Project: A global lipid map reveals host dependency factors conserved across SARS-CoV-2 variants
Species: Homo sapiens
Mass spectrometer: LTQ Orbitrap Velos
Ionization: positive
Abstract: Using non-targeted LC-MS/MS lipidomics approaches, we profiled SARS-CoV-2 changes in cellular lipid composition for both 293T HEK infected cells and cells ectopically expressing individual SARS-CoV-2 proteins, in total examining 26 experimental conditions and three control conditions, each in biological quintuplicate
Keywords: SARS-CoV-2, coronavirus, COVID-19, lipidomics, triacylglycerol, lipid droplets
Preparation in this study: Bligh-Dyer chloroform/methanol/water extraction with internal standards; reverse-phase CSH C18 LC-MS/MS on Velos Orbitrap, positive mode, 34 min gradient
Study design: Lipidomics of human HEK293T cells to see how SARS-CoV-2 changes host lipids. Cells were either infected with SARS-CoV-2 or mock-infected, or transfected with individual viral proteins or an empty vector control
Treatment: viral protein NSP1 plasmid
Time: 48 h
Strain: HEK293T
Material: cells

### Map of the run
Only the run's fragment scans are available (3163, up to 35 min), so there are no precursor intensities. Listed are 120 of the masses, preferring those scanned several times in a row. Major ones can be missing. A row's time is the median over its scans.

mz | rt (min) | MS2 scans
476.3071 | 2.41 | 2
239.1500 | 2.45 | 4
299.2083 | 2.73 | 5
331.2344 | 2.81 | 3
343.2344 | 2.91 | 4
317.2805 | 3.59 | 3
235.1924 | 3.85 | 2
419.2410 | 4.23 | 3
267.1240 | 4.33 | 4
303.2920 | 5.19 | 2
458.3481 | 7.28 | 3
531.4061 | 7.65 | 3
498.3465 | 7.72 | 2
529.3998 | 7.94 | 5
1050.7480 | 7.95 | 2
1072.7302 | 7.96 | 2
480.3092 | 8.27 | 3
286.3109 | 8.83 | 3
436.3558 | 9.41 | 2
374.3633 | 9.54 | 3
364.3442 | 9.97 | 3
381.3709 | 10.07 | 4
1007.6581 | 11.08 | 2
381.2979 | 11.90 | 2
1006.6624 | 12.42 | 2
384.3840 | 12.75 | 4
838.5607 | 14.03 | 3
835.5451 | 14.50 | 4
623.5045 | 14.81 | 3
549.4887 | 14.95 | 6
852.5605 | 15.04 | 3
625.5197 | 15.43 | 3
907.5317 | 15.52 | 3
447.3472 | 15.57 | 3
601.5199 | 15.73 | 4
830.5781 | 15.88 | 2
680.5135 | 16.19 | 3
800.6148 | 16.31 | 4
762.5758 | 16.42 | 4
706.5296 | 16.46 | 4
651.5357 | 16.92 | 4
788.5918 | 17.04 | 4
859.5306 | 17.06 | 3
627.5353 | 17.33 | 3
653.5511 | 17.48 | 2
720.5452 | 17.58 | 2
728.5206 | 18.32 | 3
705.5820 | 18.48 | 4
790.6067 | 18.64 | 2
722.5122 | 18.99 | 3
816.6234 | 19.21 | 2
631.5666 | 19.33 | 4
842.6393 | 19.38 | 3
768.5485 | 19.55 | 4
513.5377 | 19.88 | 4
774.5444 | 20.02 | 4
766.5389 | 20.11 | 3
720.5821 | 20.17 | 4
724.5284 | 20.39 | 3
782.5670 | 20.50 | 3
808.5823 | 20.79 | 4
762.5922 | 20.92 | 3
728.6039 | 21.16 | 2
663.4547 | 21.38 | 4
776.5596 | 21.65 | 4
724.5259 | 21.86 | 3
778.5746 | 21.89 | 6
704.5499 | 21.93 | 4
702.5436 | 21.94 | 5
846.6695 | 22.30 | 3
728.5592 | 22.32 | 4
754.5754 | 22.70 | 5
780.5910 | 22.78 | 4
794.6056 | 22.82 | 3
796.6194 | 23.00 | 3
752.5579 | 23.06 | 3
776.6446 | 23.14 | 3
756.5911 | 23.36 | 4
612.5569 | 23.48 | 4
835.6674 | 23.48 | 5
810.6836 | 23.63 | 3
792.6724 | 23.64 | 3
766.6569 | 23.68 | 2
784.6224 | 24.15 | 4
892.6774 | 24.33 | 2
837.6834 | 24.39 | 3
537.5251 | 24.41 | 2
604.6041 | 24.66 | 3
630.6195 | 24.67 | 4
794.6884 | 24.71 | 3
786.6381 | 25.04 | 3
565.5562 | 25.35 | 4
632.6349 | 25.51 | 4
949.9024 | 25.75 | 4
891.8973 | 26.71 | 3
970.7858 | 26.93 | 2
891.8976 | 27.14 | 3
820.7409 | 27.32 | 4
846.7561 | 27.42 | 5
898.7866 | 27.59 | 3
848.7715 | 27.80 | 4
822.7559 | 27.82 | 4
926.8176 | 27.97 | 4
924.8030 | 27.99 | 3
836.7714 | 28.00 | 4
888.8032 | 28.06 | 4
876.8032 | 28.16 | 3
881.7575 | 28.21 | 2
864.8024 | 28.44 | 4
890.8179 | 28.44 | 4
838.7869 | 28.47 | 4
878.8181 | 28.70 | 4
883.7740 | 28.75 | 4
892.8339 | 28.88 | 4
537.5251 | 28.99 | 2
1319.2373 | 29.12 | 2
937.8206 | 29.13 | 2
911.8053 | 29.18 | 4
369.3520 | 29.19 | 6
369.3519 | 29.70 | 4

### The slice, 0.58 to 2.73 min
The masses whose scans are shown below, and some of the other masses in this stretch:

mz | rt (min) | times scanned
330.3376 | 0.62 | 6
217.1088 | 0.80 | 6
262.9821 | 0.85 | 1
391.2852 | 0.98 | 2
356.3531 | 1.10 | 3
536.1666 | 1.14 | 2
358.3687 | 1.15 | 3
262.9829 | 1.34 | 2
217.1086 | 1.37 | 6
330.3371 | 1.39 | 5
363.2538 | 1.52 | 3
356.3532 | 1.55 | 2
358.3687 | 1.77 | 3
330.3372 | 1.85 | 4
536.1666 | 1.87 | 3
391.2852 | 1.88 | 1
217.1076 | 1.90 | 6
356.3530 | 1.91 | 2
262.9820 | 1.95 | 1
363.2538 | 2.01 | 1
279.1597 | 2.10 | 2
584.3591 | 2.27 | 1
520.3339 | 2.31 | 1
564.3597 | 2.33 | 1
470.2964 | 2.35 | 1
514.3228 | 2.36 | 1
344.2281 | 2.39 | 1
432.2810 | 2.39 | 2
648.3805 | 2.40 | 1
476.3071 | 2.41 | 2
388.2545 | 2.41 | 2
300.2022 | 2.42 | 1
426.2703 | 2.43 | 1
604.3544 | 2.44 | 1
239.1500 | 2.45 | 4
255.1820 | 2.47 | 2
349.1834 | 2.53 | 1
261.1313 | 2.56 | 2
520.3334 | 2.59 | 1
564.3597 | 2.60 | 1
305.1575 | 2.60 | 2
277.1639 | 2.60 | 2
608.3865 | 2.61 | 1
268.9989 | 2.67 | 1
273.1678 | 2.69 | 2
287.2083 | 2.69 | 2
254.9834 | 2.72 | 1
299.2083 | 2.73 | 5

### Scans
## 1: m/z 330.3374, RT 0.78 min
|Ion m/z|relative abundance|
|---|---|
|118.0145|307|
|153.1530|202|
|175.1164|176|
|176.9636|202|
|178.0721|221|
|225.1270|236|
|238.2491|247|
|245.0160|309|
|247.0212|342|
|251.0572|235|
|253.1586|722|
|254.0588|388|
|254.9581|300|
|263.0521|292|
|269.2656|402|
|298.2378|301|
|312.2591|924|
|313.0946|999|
Ion formula probably C20H44NO2+. Much of the strong signal is not assigned to this ion.

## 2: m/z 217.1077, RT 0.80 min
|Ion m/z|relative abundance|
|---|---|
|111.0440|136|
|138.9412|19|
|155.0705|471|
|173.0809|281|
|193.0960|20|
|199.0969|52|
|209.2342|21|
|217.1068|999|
Best formula C10H16O5 as [M+H]+; not identified further.
Peaks:
- 111.0440: C6H7O2+
- 155.0705: C8H11O3+
- 173.0809: C8H13O4+
- 199.0969: C10H15O4+
- 217.1068: C10H17O5+ precursor

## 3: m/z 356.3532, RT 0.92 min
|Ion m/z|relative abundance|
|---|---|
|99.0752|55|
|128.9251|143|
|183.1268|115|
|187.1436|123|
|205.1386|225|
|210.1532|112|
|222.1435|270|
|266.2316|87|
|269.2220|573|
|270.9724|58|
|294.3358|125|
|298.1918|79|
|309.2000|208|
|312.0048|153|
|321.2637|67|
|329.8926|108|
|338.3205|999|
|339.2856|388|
Ion formula C22H46NO2+; adduct and structure open. A better scan would help confirm this. Much of the strong signal is not assigned to this ion.

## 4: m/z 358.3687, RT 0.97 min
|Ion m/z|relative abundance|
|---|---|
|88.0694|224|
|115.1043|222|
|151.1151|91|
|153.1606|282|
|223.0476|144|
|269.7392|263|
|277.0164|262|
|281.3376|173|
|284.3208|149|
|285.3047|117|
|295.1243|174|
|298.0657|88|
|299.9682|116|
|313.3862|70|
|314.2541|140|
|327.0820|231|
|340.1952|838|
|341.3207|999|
Ion formula probably C22H48NO2+. A better scan would help confirm this. Much of the strong signal is not assigned to this ion.

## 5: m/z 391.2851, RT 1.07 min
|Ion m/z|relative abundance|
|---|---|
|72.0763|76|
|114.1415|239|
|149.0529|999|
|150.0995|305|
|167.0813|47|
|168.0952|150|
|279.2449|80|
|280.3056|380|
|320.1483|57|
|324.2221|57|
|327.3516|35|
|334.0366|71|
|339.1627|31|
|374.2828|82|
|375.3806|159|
Ion formula probably C24H39O4+. A better scan would help confirm this. Much of the strong signal is not assigned to this ion.

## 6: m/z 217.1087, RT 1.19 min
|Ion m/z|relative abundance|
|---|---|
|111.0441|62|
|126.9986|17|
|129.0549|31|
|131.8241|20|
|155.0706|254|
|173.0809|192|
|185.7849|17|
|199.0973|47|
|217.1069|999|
Losses from the precursor: H2O to 199.0973. By mass alone: 173.0809 C8H13O4+, 155.0706 C8H11O3+, 129.0549 C6H9O3+, 111.0441 C6H7O2+. No confident formula. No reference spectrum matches.

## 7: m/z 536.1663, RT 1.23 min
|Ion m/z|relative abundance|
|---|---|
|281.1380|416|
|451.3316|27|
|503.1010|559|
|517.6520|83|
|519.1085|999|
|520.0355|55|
Reads as siloxane background ion. A better scan would help confirm this.

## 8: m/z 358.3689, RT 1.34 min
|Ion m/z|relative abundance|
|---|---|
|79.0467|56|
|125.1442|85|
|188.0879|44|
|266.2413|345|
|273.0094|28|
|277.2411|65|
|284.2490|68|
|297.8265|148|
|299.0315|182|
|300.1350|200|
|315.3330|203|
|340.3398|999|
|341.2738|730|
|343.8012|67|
Ion formula probably C22H48NO2+. A better scan would help confirm this. Much of the strong signal is not assigned to this ion.

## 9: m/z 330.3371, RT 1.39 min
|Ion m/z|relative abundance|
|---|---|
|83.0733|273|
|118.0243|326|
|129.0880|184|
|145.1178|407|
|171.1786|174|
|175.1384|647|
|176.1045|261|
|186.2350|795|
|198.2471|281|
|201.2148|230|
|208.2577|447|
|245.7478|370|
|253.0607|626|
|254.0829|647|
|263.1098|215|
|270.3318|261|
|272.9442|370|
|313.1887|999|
Ion formula probably C20H44NO2+. Much of the strong signal is not assigned to this ion.

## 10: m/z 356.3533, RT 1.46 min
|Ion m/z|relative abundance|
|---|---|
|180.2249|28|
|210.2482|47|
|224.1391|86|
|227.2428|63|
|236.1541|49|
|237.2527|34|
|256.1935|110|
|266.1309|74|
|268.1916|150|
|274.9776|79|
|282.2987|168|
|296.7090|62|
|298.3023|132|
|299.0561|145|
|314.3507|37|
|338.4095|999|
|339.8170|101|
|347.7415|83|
Ion formula C22H46NO2+; adduct and structure open. A better scan would help confirm this. Much of the strong signal is not assigned to this ion.

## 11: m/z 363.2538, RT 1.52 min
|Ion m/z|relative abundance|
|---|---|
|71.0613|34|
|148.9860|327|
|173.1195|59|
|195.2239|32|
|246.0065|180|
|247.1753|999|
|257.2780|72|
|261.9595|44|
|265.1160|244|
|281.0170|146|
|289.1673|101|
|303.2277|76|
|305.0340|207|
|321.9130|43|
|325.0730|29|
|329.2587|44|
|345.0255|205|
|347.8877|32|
Ion formula probably C22H35O4+. A better scan would help confirm this. Much of the strong signal is not assigned to this ion.

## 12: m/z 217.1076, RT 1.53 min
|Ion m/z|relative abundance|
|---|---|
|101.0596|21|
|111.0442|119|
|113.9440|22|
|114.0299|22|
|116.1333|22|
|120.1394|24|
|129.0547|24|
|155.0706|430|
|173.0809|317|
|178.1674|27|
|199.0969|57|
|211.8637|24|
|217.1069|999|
Ion formula probably C10H17O5+. The call may need more than this one scan.
Peaks:
- 101.0596: C5H9O2+
- 111.0442: C6H7O2+
- 129.0547: C6H9O3+
- 155.0706: C8H11O3+
- 173.0809: C8H13O4+
- 199.0969: C10H15O4+
- 217.1069: C10H17O5+ precursor
Possible structures (probability):
- bis(2-hydroxyethyl) hexanedioate, O=C(CCCCC(=O)OCCO)OCCO as [M+H-H2O]+ (0.09)
- Lactone G (AA-DEG), O=C1CCCCC(=O)OCCOCCO1 as [M+H]+ (0.09)
- 6-[2-(2-hydroxyethoxy)ethoxy]-6-oxohexanoic acid, O=C(O)CCCCC(=O)OCCOCCO as [M+H-H2O]+ (0.06)
- none of these (0.76)

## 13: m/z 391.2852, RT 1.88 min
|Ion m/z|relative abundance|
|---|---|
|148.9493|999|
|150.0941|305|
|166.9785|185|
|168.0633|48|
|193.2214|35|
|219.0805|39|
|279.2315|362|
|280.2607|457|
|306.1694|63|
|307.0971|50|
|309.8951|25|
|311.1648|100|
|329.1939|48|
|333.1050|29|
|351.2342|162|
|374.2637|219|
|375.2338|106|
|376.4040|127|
Ion formula probably C24H39O4+. A better scan would help confirm this. Much of the strong signal is not assigned to this ion.

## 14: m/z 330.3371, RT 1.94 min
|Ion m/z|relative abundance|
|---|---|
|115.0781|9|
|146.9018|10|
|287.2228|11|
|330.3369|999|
Ion formula probably C20H44NO2+.

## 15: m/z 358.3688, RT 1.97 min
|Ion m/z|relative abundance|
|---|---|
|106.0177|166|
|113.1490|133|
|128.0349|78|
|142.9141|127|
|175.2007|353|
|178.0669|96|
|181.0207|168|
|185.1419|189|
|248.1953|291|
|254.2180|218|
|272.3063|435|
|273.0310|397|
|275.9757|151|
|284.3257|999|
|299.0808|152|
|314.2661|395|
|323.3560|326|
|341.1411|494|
Ion formula probably C22H48NO2+. A better scan would help confirm this. Much of the strong signal is not assigned to this ion.

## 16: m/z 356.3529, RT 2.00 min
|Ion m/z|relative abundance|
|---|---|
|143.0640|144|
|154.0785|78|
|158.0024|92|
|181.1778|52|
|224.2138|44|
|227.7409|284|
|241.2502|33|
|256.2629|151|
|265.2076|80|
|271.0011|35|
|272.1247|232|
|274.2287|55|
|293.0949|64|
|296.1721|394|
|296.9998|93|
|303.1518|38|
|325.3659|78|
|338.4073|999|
Ion formula probably C22H46NO2+. Much of the strong signal is not assigned to this ion.

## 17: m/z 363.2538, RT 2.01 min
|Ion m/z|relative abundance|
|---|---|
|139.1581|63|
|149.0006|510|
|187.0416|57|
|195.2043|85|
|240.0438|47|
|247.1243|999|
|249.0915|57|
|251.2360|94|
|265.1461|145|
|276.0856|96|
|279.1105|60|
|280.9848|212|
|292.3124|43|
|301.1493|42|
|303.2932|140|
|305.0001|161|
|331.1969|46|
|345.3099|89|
Ion formula probably C22H35O4+. A better scan would help confirm this. Much of the strong signal is not assigned to this ion.

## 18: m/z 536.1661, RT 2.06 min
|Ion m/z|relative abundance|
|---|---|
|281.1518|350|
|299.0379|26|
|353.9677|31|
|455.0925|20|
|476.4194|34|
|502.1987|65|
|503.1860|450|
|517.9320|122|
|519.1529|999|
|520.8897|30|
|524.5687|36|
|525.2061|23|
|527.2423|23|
Reads as siloxane background ion. A better scan would help confirm this.

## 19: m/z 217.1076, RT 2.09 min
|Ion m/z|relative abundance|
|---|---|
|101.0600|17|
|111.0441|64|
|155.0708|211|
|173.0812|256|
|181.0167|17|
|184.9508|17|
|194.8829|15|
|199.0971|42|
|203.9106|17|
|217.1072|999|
Ion formula probably C10H17O5+. The call may need more than this one scan.
Peaks:
- 101.0600: C5H9O2+
- 111.0441: C6H7O2+
- 155.0708: C8H11O3+
- 173.0812: C8H13O4+
- 199.0971: C10H15O4+
- 217.1072: C10H17O5+ precursor
Possible structures (probability):
- bis(2-hydroxyethyl) hexanedioate, O=C(CCCCC(=O)OCCO)OCCO as [M+H-H2O]+ (0.09)
- Lactone G (AA-DEG), O=C1CCCCC(=O)OCCOCCO1 as [M+H]+ (0.09)
- 6-[2-(2-hydroxyethoxy)ethoxy]-6-oxohexanoic acid, O=C(O)CCCCC(=O)OCCOCCO as [M+H-H2O]+ (0.06)
- none of these (0.76)

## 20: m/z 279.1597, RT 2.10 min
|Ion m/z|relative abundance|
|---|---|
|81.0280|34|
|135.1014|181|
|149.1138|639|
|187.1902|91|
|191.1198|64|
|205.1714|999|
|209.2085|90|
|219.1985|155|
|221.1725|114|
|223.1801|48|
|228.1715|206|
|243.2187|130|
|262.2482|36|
Ion formula probably C16H23O4+. A better scan would help confirm this. Much of the strong signal is not assigned to this ion.

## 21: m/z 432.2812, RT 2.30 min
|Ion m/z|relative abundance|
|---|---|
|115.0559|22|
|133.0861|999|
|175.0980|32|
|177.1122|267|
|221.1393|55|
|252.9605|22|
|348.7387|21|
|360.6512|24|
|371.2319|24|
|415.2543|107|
Best structure, with high confidence: Nonaethylene glycol, OCCOCCOCCOCCOCCOCCOCCOCCOCCO (C18H38O10, [M+NH4]+). Class: Organooxygen compounds.
Peaks:
- 133.0861: C6H13O3+
- 177.1122: C8H17O4+
- 221.1393: C10H21O5+
- 415.2543: C18H39O10+
Possible structures for C18H38O10 [M+NH4]+ (probability):
- Nonaethylene glycol, OCCOCCOCCOCCOCCOCCOCCOCCOCCO (0.92)
- none of these (0.08)

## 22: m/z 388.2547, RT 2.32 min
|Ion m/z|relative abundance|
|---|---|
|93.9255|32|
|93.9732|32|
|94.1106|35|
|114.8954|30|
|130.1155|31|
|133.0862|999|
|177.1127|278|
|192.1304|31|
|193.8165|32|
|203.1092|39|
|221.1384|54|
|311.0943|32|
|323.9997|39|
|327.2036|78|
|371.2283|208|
[M+NH4]+ of C16H34O9, probably Octaethylene glycol, OCCOCCOCCOCCOCCOCCOCCOCCO. A better scan would help confirm this.
Peaks:
- 133.0862: C6H13O3+
- 177.1127: C8H17O4+
- 371.2283: C16H35O9+
Possible structures for C16H34O9 [M+NH4]+ (probability):
- Octaethylene glycol, OCCOCCOCCOCCOCCOCCOCCOCCO (0.73)
- none of these (0.27)

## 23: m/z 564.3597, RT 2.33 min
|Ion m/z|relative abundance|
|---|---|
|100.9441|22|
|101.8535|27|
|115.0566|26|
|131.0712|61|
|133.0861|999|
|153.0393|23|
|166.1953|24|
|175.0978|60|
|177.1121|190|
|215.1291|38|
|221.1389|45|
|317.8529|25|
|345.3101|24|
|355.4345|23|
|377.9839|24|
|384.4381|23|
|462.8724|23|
Best structure, with high confidence: dodecaethylene glycol, OCCOCCOCCOCCOCCOCCOCCOCCOCCOCCOCCOCCO (C24H50O13, [M+NH4]+).
Peaks:
- 131.0712: C6H11O3+
- 133.0861: C6H13O3+
- 177.1121: C8H17O4+
- 221.1389: C10H21O5+
Possible structures for C24H50O13 [M+NH4]+ (probability):
- dodecaethylene glycol, OCCOCCOCCOCCOCCOCCOCCOCCOCCOCCOCCOCCO (0.90)
- none of these (0.10)

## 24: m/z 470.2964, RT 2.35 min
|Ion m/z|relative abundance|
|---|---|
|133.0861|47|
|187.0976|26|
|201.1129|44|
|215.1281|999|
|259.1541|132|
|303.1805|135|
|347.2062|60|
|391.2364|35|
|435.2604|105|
C21H44NO10+; most likely C21H40O10 as [M+NH4]+. No structure assigned.
Peaks:
- 133.0861: C6H13O3+
- 201.1129: C10H17O4+
- 215.1281: C11H19O4+
- 435.2604: C21H39O9+
Possible structures for C21H40O10 [M+NH4]+ (probability):
- O=C(O)CCCCCCCC(=O)OCCOCCOCCOCCOCCOCCO (in silico) (0.21)
- none of these (0.79)

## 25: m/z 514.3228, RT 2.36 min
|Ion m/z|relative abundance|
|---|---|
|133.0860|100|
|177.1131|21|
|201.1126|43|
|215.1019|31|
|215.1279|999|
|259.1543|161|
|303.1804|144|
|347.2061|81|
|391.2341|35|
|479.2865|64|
C23H48NO11+; most likely C23H44O11 as [M+NH4]+. No structure assigned.
Peaks:
- 133.0860: C6H13O3+
- 201.1126: C10H17O4+
- 215.1279: C11H19O4+
- 259.1543: C13H23O5+
- 479.2865: C23H43O10+
Possible structures for C23H44O11 [M+NH4]+ (probability):
- O=C(O)CCCCCCCC(=O)OCCOCCOCCOCCOCCOCCOCCO (in silico) (0.15)
- O=C(CCCCCCCC(=O)OCCOCCOCCOCCO)OCCOCCOCCO (in silico) (0.07)
- none of these (0.78)

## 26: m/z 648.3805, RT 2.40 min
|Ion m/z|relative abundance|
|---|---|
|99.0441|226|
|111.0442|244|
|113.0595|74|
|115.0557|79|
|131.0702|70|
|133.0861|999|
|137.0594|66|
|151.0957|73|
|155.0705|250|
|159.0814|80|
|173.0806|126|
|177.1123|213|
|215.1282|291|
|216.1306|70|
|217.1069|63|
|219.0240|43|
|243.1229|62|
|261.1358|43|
C28H58NO15+; most likely C28H54O15 as [M+NH4]+. No structure assigned.
Peaks:
- 99.0441: C5H7O2+
- 111.0442: C6H7O2+
- 113.0595: C6H9O2+
- 131.0702: C6H11O3+
- 133.0861: C6H13O3+
- 137.0594: C8H9O2+
- 155.0705: C8H11O3+
- 159.0814: C11H11O+
- 173.0806: C8H13O4+
- 177.1123: C8H17O4+
- 215.1282: C11H19O4+
- 217.1069: C10H17O5+
- 243.1229: C12H19O5+

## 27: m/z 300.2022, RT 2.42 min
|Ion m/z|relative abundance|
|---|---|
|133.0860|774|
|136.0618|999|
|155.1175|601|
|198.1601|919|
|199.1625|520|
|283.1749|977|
Ion formula C12H30NO7+; adduct and structure open. A better scan would help confirm this.

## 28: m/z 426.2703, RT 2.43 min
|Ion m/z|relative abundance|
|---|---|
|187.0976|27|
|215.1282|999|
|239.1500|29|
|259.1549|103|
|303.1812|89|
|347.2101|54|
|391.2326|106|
C19H40NO9+; most likely C19H36O9 as [M+NH4]+. No structure assigned.
Peaks:
- 215.1282: C11H19O4+
- 391.2326: C19H35O8+
Possible structures for C19H36O9 [M+NH4]+ (probability):
- O=C(O)CCCCCCCC(=O)OCCOCCOCCOCCOCCO (in silico) (0.16)
- none of these (0.84)

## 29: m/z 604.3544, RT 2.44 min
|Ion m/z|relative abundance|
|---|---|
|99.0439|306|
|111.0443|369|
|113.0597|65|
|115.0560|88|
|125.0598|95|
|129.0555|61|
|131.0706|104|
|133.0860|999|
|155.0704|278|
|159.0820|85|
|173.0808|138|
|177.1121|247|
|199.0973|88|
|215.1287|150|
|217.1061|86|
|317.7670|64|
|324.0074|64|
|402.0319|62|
C26H54NO14+; most likely C26H50O14 as [M+NH4]+. No structure assigned.
Peaks:
- 99.0439: C5H7O2+
- 111.0443: C6H7O2+
- 113.0597: C6H9O2+
- 125.0598: C7H9O2+
- 129.0555: C6H9O3+
- 131.0706: C6H11O3+
- 133.0860: C6H13O3+
- 155.0704: C8H11O3+
- 173.0808: C8H13O4+
- 177.1121: C8H17O4+
- 199.0973: C10H15O4+
- 215.1287: C11H19O4+

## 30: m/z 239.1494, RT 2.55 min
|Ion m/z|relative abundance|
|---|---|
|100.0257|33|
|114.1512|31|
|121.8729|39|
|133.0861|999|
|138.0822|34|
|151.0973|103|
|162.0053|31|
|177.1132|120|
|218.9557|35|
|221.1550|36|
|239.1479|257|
Best structure, with high confidence: pentaethylene glycol, OCCOCCOCCOCCOCCO (C10H22O6, [M+H]+). Class: Organooxygen compounds.
Peaks:
- 133.0861: C6H13O3+
- 151.0973: C6H15O4+
- 177.1132: C8H17O4+
- 239.1479: C10H23O6+ precursor
Possible structures for C10H22O6 [M+H]+ (probability):
- pentaethylene glycol, OCCOCCOCCOCCOCCO (0.91)
- none of these (0.09)

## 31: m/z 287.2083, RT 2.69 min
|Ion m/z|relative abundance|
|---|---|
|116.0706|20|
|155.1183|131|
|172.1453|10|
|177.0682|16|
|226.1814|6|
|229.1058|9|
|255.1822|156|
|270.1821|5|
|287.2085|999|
Ion C13H27N4O3+; neutral C13H26N4O3, RDBE 3; structure open.
Peaks:
- 116.0706: C5H10NO2+
- 155.1183: C8H15N2O+
- 172.1453: C8H18N3O+
- 255.1822: C12H23N4O2+
- 287.2085: C13H27N4O3+ precursor

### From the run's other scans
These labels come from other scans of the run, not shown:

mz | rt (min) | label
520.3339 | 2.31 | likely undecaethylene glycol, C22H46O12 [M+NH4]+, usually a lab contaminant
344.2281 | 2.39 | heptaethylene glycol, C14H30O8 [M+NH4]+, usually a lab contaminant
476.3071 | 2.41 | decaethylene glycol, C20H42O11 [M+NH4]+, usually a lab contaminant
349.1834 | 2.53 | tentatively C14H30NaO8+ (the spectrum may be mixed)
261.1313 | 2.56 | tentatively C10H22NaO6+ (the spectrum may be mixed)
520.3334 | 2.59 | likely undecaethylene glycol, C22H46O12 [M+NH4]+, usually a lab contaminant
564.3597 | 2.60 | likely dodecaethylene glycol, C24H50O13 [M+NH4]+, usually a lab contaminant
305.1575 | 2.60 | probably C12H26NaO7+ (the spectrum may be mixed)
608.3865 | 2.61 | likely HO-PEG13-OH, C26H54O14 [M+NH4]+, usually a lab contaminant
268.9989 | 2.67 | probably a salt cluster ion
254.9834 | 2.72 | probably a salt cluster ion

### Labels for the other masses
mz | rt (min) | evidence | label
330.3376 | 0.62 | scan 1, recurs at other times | tentatively C20H44NO2+ (the spectrum may be mixed) (perhaps background, or a peak's tail)
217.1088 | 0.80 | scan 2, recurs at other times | probably C10H16O5 [M+H]+ (perhaps background, or a peak's tail)
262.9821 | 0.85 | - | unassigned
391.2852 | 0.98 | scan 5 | tentatively C24H39O4+ (the spectrum may be mixed)
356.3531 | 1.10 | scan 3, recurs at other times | probably C22H46NO2+ (the spectrum may be mixed) (perhaps background, or a peak's tail)
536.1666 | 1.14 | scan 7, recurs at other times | probably a siloxane background ion (perhaps background, or a peak's tail)
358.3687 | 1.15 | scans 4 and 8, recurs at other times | tentatively C22H48NO2+ (the spectrum may be mixed) (perhaps background, or a peak's tail)
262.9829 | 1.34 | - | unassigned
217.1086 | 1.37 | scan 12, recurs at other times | tentatively C10H17O5+ (perhaps background, or a peak's tail)
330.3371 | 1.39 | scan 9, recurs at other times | tentatively C20H44NO2+ (the spectrum may be mixed) (perhaps background, or a peak's tail)
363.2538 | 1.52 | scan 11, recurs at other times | tentatively C22H35O4+ (the spectrum may be mixed) (perhaps background, or a peak's tail)
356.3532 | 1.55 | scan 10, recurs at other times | probably C22H46NO2+ (the spectrum may be mixed) (perhaps background, or a peak's tail)
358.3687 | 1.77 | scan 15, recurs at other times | tentatively C22H48NO2+ (the spectrum may be mixed) (perhaps background, or a peak's tail)
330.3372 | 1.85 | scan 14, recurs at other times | tentatively C20H44NO2+ (perhaps background, or a peak's tail)
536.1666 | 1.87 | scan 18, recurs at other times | probably a siloxane background ion (perhaps background, or a peak's tail)
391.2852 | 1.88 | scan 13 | tentatively C24H39O4+ (the spectrum may be mixed)
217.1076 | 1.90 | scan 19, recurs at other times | tentatively C10H17O5+ (perhaps background, or a peak's tail)
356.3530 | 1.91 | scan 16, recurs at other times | tentatively C22H46NO2+ (the spectrum may be mixed) (perhaps background, or a peak's tail)
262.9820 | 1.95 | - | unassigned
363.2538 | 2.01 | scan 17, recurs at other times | tentatively C22H35O4+ (the spectrum may be mixed) (perhaps background, or a peak's tail)
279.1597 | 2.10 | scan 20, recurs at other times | tentatively C16H23O4+ (the spectrum may be mixed) (perhaps background, or a peak's tail)
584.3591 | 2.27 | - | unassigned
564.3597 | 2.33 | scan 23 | dodecaethylene glycol, C24H50O13 [M+NH4]+, usually a lab contaminant
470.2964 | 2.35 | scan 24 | probably C21H40O10 [M+NH4]+
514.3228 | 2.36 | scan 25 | probably C23H44O11 [M+NH4]+
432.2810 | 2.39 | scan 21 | Nonaethylene glycol, C18H38O10 [M+NH4]+, usually a lab contaminant
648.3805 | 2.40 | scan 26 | probably C28H54O15 [M+NH4]+
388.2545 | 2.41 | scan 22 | likely Octaethylene glycol, C16H34O9 [M+NH4]+, usually a lab contaminant
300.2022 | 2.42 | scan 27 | probably C12H30NO7+, in a PEG-type series, so probably a contaminant
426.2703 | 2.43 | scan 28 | probably C19H36O9 [M+NH4]+
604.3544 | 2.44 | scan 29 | probably C26H50O14 [M+NH4]+
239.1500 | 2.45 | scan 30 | pentaethylene glycol, C10H22O6 [M+H]+, usually a lab contaminant
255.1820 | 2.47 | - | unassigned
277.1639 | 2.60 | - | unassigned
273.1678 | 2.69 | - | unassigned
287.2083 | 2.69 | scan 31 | C13H27N4O3+
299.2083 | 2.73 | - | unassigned